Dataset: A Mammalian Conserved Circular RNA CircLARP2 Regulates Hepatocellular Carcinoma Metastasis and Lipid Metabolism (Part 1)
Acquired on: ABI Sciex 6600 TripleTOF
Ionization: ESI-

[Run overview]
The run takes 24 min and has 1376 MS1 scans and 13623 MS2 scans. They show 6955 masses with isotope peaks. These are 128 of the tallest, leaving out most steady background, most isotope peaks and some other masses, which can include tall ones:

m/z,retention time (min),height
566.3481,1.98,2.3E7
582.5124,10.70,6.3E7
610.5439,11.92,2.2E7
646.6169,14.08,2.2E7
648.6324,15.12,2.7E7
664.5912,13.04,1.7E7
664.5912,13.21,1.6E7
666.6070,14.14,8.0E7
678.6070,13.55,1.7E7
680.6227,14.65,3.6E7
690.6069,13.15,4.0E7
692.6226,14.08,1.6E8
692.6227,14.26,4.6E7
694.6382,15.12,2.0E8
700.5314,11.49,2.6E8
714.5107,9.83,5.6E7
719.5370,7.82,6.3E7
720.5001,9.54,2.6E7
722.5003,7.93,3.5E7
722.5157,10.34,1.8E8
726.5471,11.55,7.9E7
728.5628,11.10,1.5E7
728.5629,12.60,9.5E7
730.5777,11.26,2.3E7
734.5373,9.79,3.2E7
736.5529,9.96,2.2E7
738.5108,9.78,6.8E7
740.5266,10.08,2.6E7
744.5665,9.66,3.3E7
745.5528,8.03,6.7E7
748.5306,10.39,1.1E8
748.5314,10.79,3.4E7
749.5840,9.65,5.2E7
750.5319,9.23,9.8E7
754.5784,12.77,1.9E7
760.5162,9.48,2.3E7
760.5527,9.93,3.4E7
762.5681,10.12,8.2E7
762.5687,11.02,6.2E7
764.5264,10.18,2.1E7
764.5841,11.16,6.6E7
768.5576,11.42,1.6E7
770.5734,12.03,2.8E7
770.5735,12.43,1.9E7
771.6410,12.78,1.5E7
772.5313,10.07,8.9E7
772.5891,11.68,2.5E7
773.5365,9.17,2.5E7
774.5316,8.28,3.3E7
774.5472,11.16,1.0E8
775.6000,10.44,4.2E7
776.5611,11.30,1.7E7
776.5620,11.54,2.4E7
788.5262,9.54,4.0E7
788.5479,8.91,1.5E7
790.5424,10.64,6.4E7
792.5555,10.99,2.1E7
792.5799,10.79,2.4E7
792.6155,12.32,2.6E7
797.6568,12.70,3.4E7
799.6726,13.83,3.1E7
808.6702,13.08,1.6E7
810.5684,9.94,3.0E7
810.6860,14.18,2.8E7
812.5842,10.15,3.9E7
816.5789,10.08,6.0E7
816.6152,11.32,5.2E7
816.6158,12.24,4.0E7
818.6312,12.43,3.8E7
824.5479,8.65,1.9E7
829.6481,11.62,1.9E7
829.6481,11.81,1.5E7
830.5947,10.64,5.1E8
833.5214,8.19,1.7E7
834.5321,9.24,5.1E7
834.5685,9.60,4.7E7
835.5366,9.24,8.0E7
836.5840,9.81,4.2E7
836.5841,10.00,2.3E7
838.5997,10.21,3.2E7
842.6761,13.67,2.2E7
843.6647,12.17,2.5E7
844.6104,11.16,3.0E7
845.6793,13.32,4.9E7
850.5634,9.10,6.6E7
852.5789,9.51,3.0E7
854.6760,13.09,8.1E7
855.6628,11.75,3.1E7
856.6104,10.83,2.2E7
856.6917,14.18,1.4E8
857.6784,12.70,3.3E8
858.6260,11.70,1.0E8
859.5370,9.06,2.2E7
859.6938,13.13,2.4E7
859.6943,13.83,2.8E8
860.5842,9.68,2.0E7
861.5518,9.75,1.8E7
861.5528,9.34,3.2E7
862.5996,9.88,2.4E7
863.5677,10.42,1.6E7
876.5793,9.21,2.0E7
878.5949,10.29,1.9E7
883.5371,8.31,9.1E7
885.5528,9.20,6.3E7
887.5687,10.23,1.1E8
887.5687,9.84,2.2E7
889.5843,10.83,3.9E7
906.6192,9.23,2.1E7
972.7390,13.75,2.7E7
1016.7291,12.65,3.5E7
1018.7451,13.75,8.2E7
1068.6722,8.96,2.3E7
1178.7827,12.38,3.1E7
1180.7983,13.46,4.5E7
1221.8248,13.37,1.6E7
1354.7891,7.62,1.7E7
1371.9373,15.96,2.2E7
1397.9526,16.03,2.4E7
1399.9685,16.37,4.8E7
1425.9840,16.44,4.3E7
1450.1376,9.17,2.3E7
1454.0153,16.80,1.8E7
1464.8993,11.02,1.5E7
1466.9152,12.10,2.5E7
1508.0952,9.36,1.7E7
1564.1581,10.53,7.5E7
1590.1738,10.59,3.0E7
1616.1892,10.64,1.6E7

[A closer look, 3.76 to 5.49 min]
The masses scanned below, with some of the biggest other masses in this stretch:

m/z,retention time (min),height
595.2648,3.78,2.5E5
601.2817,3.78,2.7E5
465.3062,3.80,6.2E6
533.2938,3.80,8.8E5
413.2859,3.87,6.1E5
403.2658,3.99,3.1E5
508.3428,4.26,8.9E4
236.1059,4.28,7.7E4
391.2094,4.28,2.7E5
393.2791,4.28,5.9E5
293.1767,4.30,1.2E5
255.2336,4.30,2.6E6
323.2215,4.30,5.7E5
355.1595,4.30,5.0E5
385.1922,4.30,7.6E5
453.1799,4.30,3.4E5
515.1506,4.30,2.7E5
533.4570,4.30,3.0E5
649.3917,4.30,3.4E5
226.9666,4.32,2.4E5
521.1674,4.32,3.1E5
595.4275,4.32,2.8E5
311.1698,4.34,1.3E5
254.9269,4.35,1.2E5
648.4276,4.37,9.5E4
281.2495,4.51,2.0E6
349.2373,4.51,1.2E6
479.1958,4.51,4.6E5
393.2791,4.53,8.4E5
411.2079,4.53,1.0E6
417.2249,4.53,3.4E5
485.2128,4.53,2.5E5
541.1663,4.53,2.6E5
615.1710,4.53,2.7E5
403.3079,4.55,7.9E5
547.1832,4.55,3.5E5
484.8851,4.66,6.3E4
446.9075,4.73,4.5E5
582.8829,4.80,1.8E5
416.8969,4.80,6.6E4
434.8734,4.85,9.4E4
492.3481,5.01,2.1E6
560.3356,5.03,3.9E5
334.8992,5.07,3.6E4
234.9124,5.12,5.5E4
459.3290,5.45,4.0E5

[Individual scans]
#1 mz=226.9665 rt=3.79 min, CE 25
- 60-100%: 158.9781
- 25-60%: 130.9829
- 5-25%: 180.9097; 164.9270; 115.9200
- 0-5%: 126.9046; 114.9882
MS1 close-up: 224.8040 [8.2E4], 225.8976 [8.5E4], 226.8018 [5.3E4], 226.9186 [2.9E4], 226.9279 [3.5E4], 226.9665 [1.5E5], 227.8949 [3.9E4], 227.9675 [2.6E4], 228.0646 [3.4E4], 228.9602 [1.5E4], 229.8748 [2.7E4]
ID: Reads as inorganic or metal-containing ion. Confidence 0.80.

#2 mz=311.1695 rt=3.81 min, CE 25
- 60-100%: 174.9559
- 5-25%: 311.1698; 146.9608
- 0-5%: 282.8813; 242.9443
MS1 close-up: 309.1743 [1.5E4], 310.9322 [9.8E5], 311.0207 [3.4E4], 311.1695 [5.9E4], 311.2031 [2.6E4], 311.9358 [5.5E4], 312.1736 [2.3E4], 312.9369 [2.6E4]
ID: Tentative composition C17H27O3S-. This spectrum alone may not be enough to confirm it. Much of the strong signal is not assigned to this ion. The spectrum may be mixed.

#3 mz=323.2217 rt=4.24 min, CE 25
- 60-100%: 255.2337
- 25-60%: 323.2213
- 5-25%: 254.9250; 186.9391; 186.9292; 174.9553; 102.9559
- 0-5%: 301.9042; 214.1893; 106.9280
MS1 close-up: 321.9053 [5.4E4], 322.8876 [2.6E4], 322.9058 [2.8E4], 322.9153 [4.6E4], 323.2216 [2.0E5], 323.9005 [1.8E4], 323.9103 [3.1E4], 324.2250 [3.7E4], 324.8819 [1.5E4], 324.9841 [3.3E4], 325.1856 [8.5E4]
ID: Composition C17H32NaO4-; not identified further. Another ion of the same compound would help confirm this. Confidence 0.92.
Fragment ions:
  255.2337 = C16H31O2- (loss of CHNaO2)
  323.2213 = C17H32NaO4- precursor

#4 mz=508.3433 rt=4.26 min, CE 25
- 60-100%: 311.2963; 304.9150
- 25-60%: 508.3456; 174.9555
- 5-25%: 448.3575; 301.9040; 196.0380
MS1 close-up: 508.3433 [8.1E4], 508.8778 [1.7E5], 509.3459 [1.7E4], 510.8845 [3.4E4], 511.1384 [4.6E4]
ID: LPE 20:0, C25H52NO7P, [M-H]-; lysophosphatidylethanolamine by its class-specific fragments.
Fragment ions:
  196.0380 = C5H11NO5P-
  311.2963 = C20H39O2-
  508.3456 = C25H51NO7P- precursor

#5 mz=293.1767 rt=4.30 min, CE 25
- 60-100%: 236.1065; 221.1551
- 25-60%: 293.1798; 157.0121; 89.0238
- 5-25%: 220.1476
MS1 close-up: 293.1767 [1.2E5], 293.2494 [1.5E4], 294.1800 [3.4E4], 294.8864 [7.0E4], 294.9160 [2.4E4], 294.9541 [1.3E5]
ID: Likely formula C17H26O4 ([M-H]-, ion C17H25O4-). Confidence 0.97.
Fragment ions:
  89.0238 = C3H5O3-
  220.1476 = C14H20O2-•
  221.1551 = C14H21O2- (loss of C3H4O2)
  236.1065 = C13H16O4-•
  293.1798 = C17H25O4- precursor

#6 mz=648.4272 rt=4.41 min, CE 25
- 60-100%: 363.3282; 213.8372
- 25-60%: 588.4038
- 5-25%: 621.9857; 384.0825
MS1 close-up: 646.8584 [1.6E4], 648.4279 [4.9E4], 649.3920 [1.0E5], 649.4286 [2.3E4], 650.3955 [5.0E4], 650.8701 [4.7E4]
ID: [M+HCOO]- of LPC 24:2, C32H62NO7P (rule-based lipid annotation). Double-bond position and branching are not determined.
Fragment ions:
  363.3282 = C24H43O2-
  588.4038 = C31H59NO7P- (loss of C2H4O2)

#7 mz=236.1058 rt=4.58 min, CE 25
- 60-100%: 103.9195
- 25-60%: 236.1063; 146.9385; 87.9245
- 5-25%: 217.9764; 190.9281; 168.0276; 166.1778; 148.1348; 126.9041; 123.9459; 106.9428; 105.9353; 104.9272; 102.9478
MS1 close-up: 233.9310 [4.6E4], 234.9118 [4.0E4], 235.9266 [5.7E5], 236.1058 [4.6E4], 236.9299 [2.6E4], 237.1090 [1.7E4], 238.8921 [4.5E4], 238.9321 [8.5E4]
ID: Reads as inorganic or metal-containing ion. Confidence 0.80. The spectrum may be mixed.

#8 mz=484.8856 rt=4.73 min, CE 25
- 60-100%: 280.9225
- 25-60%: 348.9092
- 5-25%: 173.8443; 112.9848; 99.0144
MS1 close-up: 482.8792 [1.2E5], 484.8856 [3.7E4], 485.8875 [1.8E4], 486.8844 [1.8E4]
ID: Reads as inorganic or metal-containing ion. A better scan would help confirm this. Confidence 0.78.

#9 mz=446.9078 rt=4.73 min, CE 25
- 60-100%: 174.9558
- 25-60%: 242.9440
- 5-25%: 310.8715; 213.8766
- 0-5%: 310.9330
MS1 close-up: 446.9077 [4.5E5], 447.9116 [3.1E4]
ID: Reads as inorganic or metal-containing ion. Confidence 0.80.

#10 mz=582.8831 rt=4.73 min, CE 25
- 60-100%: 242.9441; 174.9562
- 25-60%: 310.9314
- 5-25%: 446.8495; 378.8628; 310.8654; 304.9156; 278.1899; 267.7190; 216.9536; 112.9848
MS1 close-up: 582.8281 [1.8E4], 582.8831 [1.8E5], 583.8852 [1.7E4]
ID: Reads as inorganic or metal-containing ion. Confidence 0.80.

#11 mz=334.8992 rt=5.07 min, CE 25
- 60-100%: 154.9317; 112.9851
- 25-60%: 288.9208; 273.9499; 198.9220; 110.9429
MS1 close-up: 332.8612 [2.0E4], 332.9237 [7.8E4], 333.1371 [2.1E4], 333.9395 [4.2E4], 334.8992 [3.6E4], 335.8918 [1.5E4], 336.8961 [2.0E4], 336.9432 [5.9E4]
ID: Reads as inorganic or metal-containing ion. Confidence 0.80.

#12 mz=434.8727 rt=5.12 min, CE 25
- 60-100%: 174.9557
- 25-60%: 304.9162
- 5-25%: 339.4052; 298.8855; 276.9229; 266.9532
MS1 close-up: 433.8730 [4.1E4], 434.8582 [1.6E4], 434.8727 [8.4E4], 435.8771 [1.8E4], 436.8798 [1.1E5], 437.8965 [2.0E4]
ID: Reads as inorganic or metal-containing ion. Confidence 0.80.

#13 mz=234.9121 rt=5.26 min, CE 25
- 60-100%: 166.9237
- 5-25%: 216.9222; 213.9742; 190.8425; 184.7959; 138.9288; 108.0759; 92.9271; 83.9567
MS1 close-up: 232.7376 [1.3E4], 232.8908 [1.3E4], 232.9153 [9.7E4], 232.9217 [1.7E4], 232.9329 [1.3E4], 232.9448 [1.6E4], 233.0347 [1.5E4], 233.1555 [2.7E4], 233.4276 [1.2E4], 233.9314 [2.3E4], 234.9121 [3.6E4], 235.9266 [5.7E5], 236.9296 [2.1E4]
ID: Reads as inorganic or metal-containing ion. Confidence 0.80.

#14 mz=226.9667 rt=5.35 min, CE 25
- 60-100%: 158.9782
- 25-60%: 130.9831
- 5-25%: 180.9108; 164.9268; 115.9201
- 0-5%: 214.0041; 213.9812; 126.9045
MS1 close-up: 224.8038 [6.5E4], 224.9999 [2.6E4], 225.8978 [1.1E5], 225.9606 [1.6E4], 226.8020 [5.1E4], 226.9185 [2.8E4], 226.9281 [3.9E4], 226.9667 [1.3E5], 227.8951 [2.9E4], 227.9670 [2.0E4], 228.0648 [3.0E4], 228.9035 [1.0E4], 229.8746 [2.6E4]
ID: Reads as inorganic or metal-containing ion. Confidence 0.80.

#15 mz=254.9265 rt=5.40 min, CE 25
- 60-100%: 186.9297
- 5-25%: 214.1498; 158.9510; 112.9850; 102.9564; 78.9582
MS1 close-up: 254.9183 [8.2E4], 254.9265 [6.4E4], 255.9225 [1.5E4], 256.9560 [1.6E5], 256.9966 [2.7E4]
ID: Reads as inorganic or metal-containing ion. Confidence 0.80. The spectrum may be mixed.

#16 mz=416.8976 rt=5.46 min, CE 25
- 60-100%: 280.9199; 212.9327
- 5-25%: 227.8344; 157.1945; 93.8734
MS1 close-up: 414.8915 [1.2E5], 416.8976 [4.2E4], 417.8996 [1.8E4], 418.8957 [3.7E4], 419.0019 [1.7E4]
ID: Reads as inorganic or metal-containing ion. Confidence 0.65.

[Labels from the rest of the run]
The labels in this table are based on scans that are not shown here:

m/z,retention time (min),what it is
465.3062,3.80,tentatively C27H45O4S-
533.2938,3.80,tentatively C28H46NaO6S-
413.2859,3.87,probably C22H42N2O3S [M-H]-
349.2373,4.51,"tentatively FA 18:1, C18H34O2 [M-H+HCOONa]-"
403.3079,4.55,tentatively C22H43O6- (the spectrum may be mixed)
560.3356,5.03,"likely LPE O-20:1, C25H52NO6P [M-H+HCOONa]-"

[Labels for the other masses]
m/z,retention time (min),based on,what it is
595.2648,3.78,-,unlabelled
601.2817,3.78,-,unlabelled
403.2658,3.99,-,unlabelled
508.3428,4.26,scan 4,"LPE 20:0, C25H52NO7P [M-H]-"
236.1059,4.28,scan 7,probably an inorganic or metal-containing ion
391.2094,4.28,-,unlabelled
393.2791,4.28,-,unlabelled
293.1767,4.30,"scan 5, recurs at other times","probably C17H26O4 [M-H]- (perhaps background, or a peak's tail)"
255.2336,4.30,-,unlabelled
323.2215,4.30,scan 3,probably C17H32NaO4-
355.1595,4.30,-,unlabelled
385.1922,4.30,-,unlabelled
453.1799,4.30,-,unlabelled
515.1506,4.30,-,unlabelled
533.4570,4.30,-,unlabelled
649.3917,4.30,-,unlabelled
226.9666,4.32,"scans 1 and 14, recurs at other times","probably an inorganic or metal-containing ion (perhaps background, or a peak's tail)"
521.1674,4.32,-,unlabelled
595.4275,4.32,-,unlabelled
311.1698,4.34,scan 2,tentatively C17H27O3S- (the spectrum may be mixed)
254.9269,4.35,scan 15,probably an inorganic or metal-containing ion
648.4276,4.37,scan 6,"LPC 24:2, C32H62NO7P [M+HCOO]-"
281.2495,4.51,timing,probably [M-H]- of the molecule that gives 349.2373 (tentatively FA 18:1)
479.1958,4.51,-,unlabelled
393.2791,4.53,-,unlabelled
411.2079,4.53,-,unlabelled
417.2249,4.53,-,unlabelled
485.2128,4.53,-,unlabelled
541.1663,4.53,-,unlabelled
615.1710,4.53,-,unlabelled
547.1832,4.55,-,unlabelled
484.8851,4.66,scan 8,probably an inorganic or metal-containing ion
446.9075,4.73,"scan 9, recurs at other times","probably an inorganic or metal-containing ion (perhaps background, or a peak's tail)"
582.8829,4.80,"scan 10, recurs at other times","probably an inorganic or metal-containing ion (perhaps background, or a peak's tail)"
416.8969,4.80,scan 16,probably an inorganic or metal-containing ion
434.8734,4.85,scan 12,probably an inorganic or metal-containing ion
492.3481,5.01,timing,probably [M-H]- of the molecule that gives 560.3356 (likely LPE O-20:1)
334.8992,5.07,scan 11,probably an inorganic or metal-containing ion
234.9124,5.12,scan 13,probably an inorganic or metal-containing ion
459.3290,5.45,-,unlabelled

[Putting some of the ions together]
- At 4.51 min, 2 masses probably come from one molecule, tentatively FA 18:1 (C18H34O2): 349.2373 [M-H+HCOONa]- and 281.2495 [M-H]-.
- At 5.03 min, 2 masses probably come from one molecule, likely LPE O-20:1 (C25H52NO6P): 560.3356 [M-H+HCOONa]- and 492.3481 [M-H]-.